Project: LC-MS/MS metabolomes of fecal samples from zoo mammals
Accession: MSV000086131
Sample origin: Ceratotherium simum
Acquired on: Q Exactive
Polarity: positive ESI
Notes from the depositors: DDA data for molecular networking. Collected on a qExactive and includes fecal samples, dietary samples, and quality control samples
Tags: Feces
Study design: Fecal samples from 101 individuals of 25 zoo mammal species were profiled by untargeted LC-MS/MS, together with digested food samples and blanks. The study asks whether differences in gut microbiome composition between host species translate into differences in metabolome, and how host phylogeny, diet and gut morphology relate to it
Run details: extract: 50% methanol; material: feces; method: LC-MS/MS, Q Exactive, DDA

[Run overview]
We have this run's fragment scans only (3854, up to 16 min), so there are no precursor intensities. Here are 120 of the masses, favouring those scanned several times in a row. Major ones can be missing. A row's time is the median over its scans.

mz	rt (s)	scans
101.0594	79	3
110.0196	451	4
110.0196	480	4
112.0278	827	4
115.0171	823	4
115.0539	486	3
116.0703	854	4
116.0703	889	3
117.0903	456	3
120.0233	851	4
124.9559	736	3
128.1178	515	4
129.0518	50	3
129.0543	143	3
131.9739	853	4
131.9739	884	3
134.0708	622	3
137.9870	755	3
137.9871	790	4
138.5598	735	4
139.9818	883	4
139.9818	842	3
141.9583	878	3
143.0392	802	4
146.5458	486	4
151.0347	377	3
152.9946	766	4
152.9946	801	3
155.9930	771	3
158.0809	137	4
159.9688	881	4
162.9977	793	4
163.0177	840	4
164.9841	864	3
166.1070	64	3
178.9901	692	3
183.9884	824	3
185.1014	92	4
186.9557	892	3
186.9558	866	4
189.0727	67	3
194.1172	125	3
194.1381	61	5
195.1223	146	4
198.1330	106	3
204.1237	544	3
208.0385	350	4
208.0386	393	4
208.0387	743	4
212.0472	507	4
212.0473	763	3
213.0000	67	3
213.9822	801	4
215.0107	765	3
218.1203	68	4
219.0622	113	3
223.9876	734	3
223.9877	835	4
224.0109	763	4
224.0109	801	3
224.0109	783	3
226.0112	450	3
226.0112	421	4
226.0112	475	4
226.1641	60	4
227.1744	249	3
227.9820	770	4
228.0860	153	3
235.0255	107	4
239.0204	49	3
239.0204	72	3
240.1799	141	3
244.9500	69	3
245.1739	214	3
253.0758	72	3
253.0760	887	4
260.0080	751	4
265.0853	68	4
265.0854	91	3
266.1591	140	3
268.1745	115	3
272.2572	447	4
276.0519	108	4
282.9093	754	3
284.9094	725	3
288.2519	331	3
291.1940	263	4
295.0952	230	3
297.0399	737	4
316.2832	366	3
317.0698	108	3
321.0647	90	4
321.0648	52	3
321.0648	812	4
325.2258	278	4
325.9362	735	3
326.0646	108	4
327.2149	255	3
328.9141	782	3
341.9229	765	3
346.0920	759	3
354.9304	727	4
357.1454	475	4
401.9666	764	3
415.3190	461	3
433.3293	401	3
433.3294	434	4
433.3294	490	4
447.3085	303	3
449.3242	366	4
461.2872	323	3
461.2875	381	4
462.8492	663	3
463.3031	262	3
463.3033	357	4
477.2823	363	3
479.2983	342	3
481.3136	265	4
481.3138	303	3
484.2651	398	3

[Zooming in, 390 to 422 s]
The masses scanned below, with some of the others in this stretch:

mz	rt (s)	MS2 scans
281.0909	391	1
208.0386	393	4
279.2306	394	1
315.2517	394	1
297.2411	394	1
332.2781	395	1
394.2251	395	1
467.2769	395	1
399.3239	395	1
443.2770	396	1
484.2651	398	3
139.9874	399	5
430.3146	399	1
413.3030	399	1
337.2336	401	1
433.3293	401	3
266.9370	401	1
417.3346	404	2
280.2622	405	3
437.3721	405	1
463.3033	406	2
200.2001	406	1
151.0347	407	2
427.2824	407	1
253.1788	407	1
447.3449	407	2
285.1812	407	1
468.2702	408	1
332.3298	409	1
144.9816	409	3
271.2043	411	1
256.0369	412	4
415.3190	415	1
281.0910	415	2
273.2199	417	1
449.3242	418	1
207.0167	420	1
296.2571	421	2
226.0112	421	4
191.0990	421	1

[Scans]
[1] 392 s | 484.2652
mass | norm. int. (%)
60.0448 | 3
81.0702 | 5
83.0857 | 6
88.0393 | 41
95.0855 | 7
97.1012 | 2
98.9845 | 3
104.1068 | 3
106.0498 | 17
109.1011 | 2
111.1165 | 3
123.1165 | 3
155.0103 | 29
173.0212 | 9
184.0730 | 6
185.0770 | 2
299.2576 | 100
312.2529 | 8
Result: Tentatively the lipid LPS 15:0 (C21H42NO9P, [M+H]+).
Peak assignments:
  81.0702 = C6H9+
  83.0857 = C6H11+
  88.0393 = C3H6NO2+
  95.0855 = C7H11+
  106.0498 = C3H8NO3+
  155.0103 = C3H8O5P+
  173.0212 = C3H10O6P+
  184.0730 = C5H15NO4P+
  299.2576 = C18H35O3+
  312.2529 = C18H34NO3+

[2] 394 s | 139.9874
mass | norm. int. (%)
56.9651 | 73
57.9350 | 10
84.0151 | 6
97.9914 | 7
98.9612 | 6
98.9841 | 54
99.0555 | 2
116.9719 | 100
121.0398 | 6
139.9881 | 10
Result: Likely inorganic or metal-containing ion.

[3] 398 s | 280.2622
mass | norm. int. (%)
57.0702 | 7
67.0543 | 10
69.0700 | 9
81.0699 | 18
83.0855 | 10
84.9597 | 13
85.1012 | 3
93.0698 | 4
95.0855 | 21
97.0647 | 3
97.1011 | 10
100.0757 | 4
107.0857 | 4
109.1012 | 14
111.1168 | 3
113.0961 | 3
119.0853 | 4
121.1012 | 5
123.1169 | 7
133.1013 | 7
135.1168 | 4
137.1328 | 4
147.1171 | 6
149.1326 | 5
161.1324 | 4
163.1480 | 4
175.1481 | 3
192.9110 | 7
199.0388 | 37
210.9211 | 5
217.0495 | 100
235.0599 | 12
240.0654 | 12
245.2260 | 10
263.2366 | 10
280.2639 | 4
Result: Tentative composition C18H34NO+. Another ion of the same compound would help confirm this. Some main peaks are unassigned, so the spectrum may be mixed.

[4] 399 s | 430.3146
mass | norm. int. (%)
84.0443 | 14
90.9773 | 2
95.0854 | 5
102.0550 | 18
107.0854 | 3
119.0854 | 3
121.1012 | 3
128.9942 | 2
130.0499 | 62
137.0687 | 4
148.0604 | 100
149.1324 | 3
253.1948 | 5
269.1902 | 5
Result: Tentatively 2-(12-hydroxyoctadecanoylamino)pentanedioic acid, CCCCCCC(O)CCCCCCCCCCC(=O)NC(CCC(=O)O)C(=O)O or a related isomer (C23H43NO6, [M+H]+). Class: Carboxylic acids and derivatives.
Structure candidates for C23H43NO6 [M+H]+, most likely first:
  2-(12-hydroxyoctadecanoylamino)pentanedioic acid, CCCCCCC(O)CCCCCCCCCCC(=O)NC(CCC(=O)O)C(=O)O 33%
  3-hydroxyoctadecanoyl glutamic acid, CCCCCCCCCCCCCCCC(O)CC(=O)NC(CCC(=O)O)C(=O)O (in silico) 6%
  something else 61%
Peak assignments:
  84.0443 = C4H6NO+
  95.0854 = C7H11+
  102.0550 = C4H8NO2+
  130.0499 = C5H8NO3+
  148.0604 = C5H10NO4+

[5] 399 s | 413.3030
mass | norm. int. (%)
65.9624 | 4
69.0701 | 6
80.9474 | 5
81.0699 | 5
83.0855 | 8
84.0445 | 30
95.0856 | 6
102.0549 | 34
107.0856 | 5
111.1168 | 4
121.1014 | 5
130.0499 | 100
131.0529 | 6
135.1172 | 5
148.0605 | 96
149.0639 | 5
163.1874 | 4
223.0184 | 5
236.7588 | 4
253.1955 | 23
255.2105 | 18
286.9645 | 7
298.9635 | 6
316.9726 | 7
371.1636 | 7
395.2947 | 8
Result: Composition C27H41O3+; not identified further. This scan alone may not settle the call. Some main peaks are unassigned, so the spectrum may be mixed.

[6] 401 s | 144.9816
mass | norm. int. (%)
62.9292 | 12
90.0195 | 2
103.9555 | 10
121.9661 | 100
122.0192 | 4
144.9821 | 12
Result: Likely inorganic or metal-containing ion.

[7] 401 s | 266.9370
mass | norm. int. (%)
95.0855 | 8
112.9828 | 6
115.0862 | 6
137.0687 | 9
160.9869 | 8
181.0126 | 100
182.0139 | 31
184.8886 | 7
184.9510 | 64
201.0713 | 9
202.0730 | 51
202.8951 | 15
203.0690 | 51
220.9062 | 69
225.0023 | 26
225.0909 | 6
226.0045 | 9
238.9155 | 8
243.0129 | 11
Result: Likely inorganic or metal-containing ion. This scan alone may not settle the call.

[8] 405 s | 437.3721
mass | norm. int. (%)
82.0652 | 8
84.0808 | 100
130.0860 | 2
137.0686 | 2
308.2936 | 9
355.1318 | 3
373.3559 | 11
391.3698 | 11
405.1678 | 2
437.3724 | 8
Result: Ion C26H49N2O3+, likely [M+H]+ of C26H48N2O3; structure open. Class: Carboxylic acids and derivatives.
Peak assignments:
  82.0652 = C5H8N+
  84.0808 = C5H10N+
  308.2936 = C20H38NO+
  437.3724 = C26H49N2O3+ precursor

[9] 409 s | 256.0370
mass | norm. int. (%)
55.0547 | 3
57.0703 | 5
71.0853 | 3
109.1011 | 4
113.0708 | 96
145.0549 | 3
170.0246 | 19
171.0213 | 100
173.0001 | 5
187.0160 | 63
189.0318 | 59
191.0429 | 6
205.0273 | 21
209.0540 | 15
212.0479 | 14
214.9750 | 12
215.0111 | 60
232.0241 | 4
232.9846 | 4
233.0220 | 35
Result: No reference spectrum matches. Formula: undetermined. Neutral losses: CO2 to 212.0479. By mass alone: 113.0708 C5H9N2O+.

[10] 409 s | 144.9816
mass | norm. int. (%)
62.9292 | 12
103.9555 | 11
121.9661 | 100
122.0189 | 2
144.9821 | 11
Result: Likely inorganic or metal-containing ion.

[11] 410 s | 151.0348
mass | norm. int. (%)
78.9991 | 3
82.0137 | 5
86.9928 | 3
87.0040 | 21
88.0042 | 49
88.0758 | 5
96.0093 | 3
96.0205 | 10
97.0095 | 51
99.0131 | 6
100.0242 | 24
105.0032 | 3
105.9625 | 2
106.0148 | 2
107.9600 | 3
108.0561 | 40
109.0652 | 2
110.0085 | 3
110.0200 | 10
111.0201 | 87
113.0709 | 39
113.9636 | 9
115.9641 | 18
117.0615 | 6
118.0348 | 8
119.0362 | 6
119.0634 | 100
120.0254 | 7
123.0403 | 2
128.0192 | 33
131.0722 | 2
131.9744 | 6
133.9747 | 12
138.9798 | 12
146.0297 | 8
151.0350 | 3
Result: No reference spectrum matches. Formula: undetermined.

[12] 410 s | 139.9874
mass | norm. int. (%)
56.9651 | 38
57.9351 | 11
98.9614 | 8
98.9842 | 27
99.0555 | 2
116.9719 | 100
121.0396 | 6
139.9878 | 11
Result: Likely inorganic or metal-containing ion.

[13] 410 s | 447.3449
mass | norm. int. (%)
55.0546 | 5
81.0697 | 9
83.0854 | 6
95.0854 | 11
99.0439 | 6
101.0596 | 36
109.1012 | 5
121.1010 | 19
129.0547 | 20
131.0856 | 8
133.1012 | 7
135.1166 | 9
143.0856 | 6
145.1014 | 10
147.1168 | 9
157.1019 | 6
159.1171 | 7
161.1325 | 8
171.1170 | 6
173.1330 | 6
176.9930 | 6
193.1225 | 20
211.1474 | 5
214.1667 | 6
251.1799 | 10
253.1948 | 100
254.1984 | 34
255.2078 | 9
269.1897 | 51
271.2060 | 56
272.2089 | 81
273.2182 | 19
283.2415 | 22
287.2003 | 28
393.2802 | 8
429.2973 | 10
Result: Tentative composition C28H47O4+. Some main peaks are unassigned, so the spectrum may be mixed.

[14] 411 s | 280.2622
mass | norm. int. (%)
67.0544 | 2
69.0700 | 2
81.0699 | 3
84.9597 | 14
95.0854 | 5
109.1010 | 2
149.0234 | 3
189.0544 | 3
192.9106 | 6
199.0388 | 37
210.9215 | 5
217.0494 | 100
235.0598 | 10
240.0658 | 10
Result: Tentative composition C18H34NO+. Another ion of the same compound would help confirm this. Some main peaks are unassigned, so the spectrum may be mixed.

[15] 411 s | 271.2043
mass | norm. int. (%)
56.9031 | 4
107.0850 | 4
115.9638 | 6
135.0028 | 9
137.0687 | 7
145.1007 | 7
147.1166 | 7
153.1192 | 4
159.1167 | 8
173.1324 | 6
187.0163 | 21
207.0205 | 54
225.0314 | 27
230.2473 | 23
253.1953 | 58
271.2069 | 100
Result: Composition C19H27O+; not identified further.

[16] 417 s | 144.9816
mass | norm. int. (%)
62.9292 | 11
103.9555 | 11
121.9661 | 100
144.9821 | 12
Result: Likely inorganic or metal-containing ion.

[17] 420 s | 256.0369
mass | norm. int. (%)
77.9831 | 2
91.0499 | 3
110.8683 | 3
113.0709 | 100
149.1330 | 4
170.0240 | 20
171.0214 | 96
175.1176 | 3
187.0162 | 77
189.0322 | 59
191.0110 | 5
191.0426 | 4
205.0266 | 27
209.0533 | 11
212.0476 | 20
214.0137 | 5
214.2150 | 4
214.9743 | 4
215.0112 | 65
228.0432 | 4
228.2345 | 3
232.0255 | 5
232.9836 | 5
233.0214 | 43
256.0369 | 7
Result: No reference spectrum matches. Formula: undetermined. Neutral losses: CO2 to 212.0476. By mass alone: 113.0709 C5H9N2O+.

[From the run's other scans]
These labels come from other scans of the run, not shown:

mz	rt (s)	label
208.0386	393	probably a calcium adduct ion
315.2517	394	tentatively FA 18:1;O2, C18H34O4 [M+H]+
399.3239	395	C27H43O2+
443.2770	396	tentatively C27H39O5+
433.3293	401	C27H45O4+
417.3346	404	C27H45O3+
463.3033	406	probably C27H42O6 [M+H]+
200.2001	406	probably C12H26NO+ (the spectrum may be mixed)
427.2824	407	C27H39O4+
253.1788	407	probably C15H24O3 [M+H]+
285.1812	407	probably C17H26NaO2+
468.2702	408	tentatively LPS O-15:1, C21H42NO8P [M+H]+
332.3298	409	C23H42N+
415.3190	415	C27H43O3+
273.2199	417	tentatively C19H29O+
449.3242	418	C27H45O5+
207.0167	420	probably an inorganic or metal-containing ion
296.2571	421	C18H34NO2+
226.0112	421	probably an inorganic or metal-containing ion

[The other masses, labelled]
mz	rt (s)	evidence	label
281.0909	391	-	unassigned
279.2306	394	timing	probably [M+H-2H2O]+ of the molecule that gives 315.2517 (tentatively FA 18:1;O2)
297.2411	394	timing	probably [M+H-H2O]+ of the molecule that gives 315.2517 (tentatively FA 18:1;O2)
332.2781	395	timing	probably [M+NH4]+ of the molecule that gives 315.2517 (tentatively FA 18:1;O2)
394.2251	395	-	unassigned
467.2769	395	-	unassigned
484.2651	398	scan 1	tentatively LPS 15:0, C21H42NO9P [M+H]+
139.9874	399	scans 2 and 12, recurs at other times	probably an inorganic or metal-containing ion (perhaps background, or a peak's tail)
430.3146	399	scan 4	tentatively 2-(12-hydroxyoctadecanoylamino)pentanedioic acid or an isomer, C23H43NO6 [M+H]+
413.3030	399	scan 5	probably C27H41O3+ (the spectrum may be mixed)
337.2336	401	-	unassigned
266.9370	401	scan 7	probably an inorganic or metal-containing ion
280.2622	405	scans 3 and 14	tentatively C18H34NO+ (the spectrum may be mixed)
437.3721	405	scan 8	probably C26H48N2O3 [M+H]+
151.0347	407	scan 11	unassigned
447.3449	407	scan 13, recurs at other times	tentatively C28H47O4+ (the spectrum may be mixed) (perhaps background, or a peak's tail)
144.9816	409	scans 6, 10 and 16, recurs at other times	probably an inorganic or metal-containing ion (perhaps background, or a peak's tail)
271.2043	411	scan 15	probably C19H27O+
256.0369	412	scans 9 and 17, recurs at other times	unassigned (perhaps background, or a peak's tail)
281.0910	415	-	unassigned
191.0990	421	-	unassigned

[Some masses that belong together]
- At 394 s, 4 masses probably come from one molecule, tentatively FA 18:1;O2 (C18H34O4): 315.2517 [M+H]+, 332.2781 [M+NH4]+, 297.2411 [M+H-H2O]+ and 279.2306 [M+H-2H2O]+.